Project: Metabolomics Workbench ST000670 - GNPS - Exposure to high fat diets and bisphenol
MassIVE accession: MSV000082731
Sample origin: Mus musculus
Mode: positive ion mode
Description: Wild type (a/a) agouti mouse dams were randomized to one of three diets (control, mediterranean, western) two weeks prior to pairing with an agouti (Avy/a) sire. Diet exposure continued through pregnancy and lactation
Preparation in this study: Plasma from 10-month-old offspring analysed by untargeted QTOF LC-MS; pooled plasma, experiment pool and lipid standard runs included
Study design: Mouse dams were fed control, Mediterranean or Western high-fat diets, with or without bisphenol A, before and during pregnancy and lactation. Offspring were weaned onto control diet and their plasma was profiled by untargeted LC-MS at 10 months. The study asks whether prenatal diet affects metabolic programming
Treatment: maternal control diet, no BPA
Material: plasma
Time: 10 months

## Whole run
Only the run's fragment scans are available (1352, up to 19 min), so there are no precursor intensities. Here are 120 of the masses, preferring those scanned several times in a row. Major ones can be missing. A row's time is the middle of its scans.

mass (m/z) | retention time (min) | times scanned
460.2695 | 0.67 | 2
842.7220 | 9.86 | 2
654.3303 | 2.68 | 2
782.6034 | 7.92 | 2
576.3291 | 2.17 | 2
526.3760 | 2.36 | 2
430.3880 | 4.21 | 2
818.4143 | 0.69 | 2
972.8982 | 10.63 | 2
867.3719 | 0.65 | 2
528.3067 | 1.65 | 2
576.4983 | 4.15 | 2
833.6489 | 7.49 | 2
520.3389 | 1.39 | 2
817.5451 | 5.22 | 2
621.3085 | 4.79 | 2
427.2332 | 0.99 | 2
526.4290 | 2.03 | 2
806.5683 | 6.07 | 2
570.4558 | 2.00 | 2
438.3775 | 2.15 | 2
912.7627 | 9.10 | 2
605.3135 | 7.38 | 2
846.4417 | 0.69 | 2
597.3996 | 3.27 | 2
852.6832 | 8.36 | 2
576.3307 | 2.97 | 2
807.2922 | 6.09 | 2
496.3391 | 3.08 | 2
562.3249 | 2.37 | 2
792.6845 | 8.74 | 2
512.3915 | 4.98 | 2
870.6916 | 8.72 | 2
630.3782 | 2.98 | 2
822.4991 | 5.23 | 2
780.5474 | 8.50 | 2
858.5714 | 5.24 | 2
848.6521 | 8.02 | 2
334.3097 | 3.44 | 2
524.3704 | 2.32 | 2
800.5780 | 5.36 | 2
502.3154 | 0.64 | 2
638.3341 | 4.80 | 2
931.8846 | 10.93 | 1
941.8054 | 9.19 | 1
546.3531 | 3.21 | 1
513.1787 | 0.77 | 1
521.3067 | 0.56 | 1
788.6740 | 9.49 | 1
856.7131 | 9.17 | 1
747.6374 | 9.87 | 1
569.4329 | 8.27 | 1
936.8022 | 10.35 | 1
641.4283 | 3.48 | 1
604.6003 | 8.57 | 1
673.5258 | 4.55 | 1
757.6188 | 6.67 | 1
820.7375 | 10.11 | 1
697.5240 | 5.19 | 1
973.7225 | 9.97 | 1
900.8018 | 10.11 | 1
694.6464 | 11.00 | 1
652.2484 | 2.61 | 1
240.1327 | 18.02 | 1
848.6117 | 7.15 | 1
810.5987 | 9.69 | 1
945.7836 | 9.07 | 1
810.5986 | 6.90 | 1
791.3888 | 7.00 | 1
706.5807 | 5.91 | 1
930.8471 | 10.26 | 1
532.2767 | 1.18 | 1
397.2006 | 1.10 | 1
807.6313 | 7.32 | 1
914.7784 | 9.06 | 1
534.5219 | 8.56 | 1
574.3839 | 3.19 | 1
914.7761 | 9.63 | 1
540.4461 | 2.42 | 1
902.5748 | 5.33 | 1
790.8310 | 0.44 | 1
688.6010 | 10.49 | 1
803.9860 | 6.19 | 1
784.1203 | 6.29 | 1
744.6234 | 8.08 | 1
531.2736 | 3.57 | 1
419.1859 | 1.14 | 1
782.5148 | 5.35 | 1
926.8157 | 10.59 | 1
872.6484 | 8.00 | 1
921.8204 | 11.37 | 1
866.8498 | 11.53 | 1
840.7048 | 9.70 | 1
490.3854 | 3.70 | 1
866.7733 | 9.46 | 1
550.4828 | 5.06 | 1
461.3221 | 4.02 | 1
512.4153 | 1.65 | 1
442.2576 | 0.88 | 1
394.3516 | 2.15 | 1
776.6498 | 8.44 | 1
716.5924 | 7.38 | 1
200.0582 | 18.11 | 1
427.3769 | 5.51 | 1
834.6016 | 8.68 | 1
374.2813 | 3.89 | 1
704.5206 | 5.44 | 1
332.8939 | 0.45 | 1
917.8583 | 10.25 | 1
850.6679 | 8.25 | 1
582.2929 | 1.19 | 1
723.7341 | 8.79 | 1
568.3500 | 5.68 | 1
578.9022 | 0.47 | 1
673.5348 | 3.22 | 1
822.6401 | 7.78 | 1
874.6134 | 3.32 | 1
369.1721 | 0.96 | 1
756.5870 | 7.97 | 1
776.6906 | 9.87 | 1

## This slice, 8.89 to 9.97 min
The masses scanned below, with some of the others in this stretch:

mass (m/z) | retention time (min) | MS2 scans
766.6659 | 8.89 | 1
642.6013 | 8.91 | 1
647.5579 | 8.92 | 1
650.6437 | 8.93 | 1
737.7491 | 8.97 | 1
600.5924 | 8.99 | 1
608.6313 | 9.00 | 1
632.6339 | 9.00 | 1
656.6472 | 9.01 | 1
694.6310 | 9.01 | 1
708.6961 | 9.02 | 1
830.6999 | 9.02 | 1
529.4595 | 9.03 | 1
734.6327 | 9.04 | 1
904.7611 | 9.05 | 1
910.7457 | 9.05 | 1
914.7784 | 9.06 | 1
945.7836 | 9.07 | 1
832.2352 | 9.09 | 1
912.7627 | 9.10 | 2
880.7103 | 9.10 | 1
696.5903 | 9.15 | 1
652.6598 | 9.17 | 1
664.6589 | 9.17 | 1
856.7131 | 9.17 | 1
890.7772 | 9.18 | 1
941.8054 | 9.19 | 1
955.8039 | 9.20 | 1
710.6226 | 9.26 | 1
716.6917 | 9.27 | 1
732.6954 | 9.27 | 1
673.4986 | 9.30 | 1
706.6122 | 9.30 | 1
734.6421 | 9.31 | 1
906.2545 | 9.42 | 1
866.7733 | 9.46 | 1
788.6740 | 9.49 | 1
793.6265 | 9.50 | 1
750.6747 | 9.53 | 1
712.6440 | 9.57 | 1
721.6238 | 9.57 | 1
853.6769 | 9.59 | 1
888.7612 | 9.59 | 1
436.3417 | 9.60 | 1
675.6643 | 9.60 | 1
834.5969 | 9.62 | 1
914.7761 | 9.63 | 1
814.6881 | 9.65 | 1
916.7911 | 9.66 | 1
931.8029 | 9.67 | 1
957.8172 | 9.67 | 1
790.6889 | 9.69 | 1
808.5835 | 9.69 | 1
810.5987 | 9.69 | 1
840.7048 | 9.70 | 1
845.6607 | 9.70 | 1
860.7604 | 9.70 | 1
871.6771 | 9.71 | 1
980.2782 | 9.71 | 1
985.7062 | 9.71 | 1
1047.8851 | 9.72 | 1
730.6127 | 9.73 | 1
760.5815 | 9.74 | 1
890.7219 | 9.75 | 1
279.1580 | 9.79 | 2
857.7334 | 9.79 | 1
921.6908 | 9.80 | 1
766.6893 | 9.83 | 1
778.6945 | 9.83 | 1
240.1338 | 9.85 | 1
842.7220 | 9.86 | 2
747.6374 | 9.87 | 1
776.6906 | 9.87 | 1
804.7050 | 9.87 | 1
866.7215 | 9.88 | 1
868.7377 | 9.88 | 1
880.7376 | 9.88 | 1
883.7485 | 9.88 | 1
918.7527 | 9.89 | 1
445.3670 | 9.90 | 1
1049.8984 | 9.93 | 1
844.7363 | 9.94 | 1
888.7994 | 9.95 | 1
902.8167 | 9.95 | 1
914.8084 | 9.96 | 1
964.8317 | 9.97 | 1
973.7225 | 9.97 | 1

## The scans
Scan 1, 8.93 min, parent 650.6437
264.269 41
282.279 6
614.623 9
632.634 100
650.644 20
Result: [M+H]+ of Cer 18:1;O2/24:0, C42H83NO3 (rule-based lipid annotation).

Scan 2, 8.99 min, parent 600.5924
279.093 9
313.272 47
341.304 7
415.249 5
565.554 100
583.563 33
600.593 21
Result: Ion C37H78NO4+, likely [M+NH4]+ of C37H74O4; structure open. Confidence 0.98. Class: Glycerolipids.

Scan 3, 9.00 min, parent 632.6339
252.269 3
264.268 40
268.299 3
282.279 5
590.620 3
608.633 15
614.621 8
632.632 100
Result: Appears at about the same time as scan 1, and together they fit one molecule, C42H83NO3, as [M+H]+ there and [M+H-H2O]+ here. So this ion is probably C42H82NO2+.

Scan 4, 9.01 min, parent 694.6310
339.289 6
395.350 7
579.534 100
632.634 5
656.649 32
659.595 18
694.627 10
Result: Ion C43H84NO5+, likely [M+NH4]+ of C43H80O5; structure open. Confidence 0.94. Class: Glycerolipids.

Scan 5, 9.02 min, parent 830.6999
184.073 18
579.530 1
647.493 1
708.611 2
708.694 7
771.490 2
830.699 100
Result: [M+H]+ of PC O-40:1, C48H96NO7P (rule-based lipid annotation).

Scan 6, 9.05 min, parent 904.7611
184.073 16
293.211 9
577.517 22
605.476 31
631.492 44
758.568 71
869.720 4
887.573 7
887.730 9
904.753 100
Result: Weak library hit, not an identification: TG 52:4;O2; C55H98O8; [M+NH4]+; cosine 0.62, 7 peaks. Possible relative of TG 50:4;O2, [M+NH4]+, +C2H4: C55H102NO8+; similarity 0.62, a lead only.

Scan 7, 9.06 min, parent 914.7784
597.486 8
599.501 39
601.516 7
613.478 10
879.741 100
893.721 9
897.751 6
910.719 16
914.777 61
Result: Ion C57H104NO7+, likely [M+NH4]+ of C57H100O7; structure open. Confidence 0.94. Class: Glycerolipids.

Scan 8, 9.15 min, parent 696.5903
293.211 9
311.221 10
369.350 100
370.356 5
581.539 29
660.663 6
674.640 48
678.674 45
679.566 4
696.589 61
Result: The ion is C45H78NO4+. Confidence 0.96. Class: Steroids and steroid derivatives.

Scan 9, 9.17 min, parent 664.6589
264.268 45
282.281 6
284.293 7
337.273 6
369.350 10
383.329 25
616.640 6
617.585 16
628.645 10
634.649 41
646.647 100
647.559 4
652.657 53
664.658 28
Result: Level 3: Cer 18:1;O2/25:0 | C43H85NO3 | [M+H]+.

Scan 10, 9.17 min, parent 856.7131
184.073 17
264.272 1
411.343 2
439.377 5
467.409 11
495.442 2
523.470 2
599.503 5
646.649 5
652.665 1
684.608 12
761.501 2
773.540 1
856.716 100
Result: Level 3: PC O-42:2 | C50H98NO7P | [M+H]+.

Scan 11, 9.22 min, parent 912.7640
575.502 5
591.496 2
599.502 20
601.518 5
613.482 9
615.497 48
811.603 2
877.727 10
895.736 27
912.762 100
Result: The ion is C57H102NO7+. Confidence 1.00. Class: Glycerolipids.

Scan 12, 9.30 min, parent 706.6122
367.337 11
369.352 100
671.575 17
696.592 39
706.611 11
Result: Lipid CE 20:4;O (C47H76O3, [M+NH4]+); chains and positions are not fixed. Confidence 0.92.

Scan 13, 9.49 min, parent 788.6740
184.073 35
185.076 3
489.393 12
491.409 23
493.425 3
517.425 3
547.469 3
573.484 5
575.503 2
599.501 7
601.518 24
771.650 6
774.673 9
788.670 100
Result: Level 3: TG 46:4 | C49H86O6 | [M+NH4]+.

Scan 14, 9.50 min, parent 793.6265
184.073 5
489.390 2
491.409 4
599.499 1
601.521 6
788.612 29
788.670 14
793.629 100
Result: Comes out with scan 13, and together they fit one molecule, C49H86O6, as [M+NH4]+ there and [M+Na]+ here. So this ion is probably C49H86NaO6+.

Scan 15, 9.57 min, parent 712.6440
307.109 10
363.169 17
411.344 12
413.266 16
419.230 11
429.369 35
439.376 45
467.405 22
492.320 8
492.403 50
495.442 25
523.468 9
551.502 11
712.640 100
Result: The ion is best explained as C43H86NO6+.

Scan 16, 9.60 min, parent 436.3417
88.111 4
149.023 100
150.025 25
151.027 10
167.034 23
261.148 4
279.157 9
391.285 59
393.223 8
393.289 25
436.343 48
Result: The ion is C26H46NO4+. Confidence 1.00. Class: Benzene and substituted derivatives.

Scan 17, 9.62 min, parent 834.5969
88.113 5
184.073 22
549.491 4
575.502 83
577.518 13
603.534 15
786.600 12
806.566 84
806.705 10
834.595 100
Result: Neutral losses: C2H4 to 806.566. Fragments with one fitting formula: 88.113 C5H14N+.

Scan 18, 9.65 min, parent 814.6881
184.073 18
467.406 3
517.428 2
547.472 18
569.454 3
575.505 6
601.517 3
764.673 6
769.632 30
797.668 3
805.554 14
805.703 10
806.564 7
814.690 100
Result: triacylglycerol; TG 48:5; C51H88O6; [M+NH4]+.

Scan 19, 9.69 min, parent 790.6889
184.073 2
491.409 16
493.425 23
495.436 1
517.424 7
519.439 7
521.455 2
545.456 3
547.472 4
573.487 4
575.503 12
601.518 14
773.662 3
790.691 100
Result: [M+NH4]+ of TG 46:3, C49H88O6 (rule-based lipid annotation). Only the total of carbons and double bonds is known.

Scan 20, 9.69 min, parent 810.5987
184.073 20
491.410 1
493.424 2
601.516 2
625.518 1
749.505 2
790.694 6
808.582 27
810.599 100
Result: [M+H]+ of PC 38:4, C46H84NO8P (rule-based lipid annotation).

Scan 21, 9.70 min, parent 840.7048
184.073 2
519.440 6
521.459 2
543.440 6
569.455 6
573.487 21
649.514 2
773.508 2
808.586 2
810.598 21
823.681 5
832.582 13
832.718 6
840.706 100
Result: [M+NH4]+ of TG 50:6, C53H90O6 (rule-based lipid annotation).

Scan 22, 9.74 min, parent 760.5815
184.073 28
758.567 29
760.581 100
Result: PC 34:1, C42H82NO8P, [M+H]+; phosphatidylcholine by its class-specific fragments.

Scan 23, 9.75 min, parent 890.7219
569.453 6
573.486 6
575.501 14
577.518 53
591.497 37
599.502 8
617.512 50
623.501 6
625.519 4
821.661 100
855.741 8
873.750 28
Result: Ion formula probably C57H96NO6+.

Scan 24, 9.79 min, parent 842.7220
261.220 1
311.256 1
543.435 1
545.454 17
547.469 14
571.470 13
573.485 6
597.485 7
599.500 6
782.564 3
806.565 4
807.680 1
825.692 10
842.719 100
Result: Lipid: TG 50:5 (C53H92O6, [M+NH4]+). Only the total of carbons and double bonds is known.

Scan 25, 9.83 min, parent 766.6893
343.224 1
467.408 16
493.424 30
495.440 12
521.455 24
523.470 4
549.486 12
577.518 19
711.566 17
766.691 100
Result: [M+NH4]+ of TG 44:1, C47H88O6 (rule-based lipid annotation). Only the total of carbons and double bonds is known.

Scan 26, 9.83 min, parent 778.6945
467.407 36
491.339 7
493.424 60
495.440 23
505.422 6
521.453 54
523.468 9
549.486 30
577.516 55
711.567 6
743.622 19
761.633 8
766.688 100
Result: The ion is C48H92NO6+. Confidence 0.94. Class: Glycerolipids.

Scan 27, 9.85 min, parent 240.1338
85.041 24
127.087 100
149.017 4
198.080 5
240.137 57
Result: Fragments with one fitting formula: 127.087 C6H11N2O+. Tentative formulas, best first: C11H18N3O3+ 0.13.

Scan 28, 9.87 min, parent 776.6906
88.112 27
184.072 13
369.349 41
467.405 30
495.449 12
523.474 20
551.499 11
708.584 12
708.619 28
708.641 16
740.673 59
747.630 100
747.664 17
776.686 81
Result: Neutral losses: 2 H2O to 740.673. Fragments with one fitting formula: 88.112 C5H14N+.

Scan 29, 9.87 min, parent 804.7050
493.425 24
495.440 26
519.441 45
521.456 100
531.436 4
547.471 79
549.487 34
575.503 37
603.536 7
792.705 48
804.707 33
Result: The ion is C50H94NO6+. Confidence 0.99. Class: Glycerolipids.

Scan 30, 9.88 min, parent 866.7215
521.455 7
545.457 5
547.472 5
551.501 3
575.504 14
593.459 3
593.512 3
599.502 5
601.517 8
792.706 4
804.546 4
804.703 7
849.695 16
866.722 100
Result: The ion is C55H96NO6+. Confidence 0.94. Class: Glycerolipids.

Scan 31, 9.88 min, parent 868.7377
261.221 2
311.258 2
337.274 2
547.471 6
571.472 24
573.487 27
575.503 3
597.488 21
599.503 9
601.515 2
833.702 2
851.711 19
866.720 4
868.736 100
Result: triacylglycerol; TG 52:6; C55H94O6; [M+NH4]+.

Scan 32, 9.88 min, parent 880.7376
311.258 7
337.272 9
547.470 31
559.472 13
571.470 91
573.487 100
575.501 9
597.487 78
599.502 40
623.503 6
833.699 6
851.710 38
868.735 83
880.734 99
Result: The ion is C56H98NO6+. Confidence 0.92. Class: Glycerolipids.

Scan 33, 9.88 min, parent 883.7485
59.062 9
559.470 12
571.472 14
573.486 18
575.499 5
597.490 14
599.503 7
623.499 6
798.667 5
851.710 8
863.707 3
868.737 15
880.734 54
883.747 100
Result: Ion formula probably C55H99N2O6+. Another ion of the same compound would help confirm this.

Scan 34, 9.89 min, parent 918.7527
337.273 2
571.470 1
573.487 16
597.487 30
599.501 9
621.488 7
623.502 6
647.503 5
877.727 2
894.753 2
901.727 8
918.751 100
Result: triacylglycerol; TG 56:9; C59H96O6; [M+NH4]+.

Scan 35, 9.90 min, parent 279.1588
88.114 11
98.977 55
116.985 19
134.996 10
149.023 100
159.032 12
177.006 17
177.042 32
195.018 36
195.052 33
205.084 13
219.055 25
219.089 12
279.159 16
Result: Ion C16H23O4+, likely [M+H]+ of C16H22O4; structure open. Much of the strong signal is not assigned to this ion.

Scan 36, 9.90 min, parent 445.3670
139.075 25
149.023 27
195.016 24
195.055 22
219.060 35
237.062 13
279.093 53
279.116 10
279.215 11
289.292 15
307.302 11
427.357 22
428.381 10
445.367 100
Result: Neutral losses: H2O to 427.357. Ion C29H49O3+, likely [M+H]+ of C29H48O3; structure open.

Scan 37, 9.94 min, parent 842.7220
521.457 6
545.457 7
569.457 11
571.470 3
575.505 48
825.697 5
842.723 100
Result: Lipid: TG 50:5 (C53H92O6, [M+NH4]+). Only the total of carbons and double bonds is known.

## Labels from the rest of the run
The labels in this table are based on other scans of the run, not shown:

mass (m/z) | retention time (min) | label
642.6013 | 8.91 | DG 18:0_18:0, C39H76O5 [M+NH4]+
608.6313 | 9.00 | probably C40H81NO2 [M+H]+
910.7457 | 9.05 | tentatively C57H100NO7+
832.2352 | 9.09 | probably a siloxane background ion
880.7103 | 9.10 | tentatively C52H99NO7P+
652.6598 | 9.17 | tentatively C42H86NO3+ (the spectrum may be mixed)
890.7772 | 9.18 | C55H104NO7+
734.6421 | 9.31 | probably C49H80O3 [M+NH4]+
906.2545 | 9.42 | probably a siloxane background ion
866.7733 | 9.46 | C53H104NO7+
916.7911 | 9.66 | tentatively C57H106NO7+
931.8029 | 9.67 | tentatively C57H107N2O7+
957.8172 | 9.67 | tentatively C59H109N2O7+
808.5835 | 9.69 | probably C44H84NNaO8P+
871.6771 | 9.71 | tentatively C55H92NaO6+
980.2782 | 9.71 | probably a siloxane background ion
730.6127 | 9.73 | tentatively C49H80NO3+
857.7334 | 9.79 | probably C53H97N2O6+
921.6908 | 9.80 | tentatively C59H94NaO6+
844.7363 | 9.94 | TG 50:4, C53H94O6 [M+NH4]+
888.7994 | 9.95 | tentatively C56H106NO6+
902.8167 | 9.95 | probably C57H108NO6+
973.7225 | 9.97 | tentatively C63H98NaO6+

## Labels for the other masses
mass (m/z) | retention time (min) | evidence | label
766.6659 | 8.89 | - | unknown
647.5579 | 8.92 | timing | probably [M+Na]+ of the molecule that gives 642.6013 (DG 18:0_18:0)
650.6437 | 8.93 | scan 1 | Cer 18:1;O2/24:0, C42H83NO3 [M+H]+
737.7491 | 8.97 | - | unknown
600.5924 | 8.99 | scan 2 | probably C37H74O4 [M+NH4]+
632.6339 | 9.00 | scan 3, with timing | probably [M+H-H2O]+ of the molecule that gives 650.6437 (Cer 18:1;O2/24:0)
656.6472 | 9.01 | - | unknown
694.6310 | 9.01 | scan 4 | probably C43H80O5 [M+NH4]+
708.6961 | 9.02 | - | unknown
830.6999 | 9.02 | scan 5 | PC O-40:1, C48H96NO7P [M+H]+
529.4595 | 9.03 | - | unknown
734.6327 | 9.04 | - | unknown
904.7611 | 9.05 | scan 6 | unknown
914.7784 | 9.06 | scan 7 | probably C57H100O7 [M+NH4]+
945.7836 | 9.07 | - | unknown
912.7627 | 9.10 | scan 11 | C57H102NO7+
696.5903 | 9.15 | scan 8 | C45H78NO4+
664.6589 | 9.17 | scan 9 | Cer 18:1;O2/25:0, C43H85NO3 [M+H]+
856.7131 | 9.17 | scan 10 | PC O-42:2, C50H98NO7P [M+H]+
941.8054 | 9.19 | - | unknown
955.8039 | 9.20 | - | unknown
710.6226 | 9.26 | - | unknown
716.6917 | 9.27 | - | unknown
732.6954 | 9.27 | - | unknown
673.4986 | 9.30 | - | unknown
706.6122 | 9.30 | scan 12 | CE 20:4;O, C47H76O3 [M+NH4]+
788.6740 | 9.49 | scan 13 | TG 46:4, C49H86O6 [M+NH4]+
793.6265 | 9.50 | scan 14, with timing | probably [M+Na]+ of the molecule that gives 788.6740 (TG 46:4)
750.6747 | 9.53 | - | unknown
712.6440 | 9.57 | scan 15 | C43H86NO6+
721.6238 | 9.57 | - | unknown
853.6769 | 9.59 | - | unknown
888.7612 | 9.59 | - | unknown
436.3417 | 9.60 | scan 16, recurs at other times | C26H46NO4+ (perhaps background, or a peak's tail)
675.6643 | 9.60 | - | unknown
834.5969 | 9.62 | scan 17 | unknown
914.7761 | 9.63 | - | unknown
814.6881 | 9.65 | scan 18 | TG 48:5, C51H88O6 [M+NH4]+
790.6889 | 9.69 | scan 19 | TG 46:3, C49H88O6 [M+NH4]+
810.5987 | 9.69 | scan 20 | PC 38:4, C46H84NO8P [M+H]+
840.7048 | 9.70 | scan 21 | TG 50:6, C53H90O6 [M+NH4]+
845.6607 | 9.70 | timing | probably [M+Na]+ of the molecule that gives 840.7048 (TG 50:6)
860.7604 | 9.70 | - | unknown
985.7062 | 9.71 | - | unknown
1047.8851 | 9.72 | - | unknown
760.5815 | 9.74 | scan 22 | PC 34:1, C42H82NO8P [M+H]+
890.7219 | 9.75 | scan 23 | tentatively C57H96NO6+
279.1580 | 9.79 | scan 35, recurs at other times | probably C16H22O4 [M+H]+ (the spectrum may be mixed) (perhaps background, or a peak's tail)
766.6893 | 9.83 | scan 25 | TG 44:1, C47H88O6 [M+NH4]+
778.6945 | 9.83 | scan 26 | C48H92NO6+
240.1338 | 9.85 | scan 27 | unknown
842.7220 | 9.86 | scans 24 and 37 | TG 50:5, C53H92O6 [M+NH4]+
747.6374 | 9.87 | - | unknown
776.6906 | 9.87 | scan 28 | unknown
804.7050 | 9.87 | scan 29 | C50H94NO6+
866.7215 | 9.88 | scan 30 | C55H96NO6+
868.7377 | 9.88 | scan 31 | TG 52:6, C55H94O6 [M+NH4]+
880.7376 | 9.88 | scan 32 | C56H98NO6+
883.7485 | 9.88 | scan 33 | tentatively C55H99N2O6+
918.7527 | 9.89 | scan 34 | TG 56:9, C59H96O6 [M+NH4]+
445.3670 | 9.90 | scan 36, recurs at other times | probably C29H48O3 [M+H]+ (perhaps background, or a peak's tail)
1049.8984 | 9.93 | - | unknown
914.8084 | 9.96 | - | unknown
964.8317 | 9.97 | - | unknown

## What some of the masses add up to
- At 8.91 min, 2 masses probably come from one molecule, DG 18:0_18:0 (C39H76O5): 642.6013 [M+NH4]+ and 647.5579 [M+Na]+.
- At 8.93 min, 2 masses probably come from one molecule, Cer 18:1;O2/24:0 (C42H83NO3): 650.6437 [M+H]+ and 632.6339 [M+H-H2O]+.
- At 9.49 min, 2 masses probably come from one molecule, TG 46:4 (C49H86O6): 788.6740 [M+NH4]+ and 793.6265 [M+Na]+.
- At 9.70 min, 2 masses probably come from one molecule, TG 50:6 (C53H90O6): 840.7048 [M+NH4]+ and 845.6607 [M+Na]+.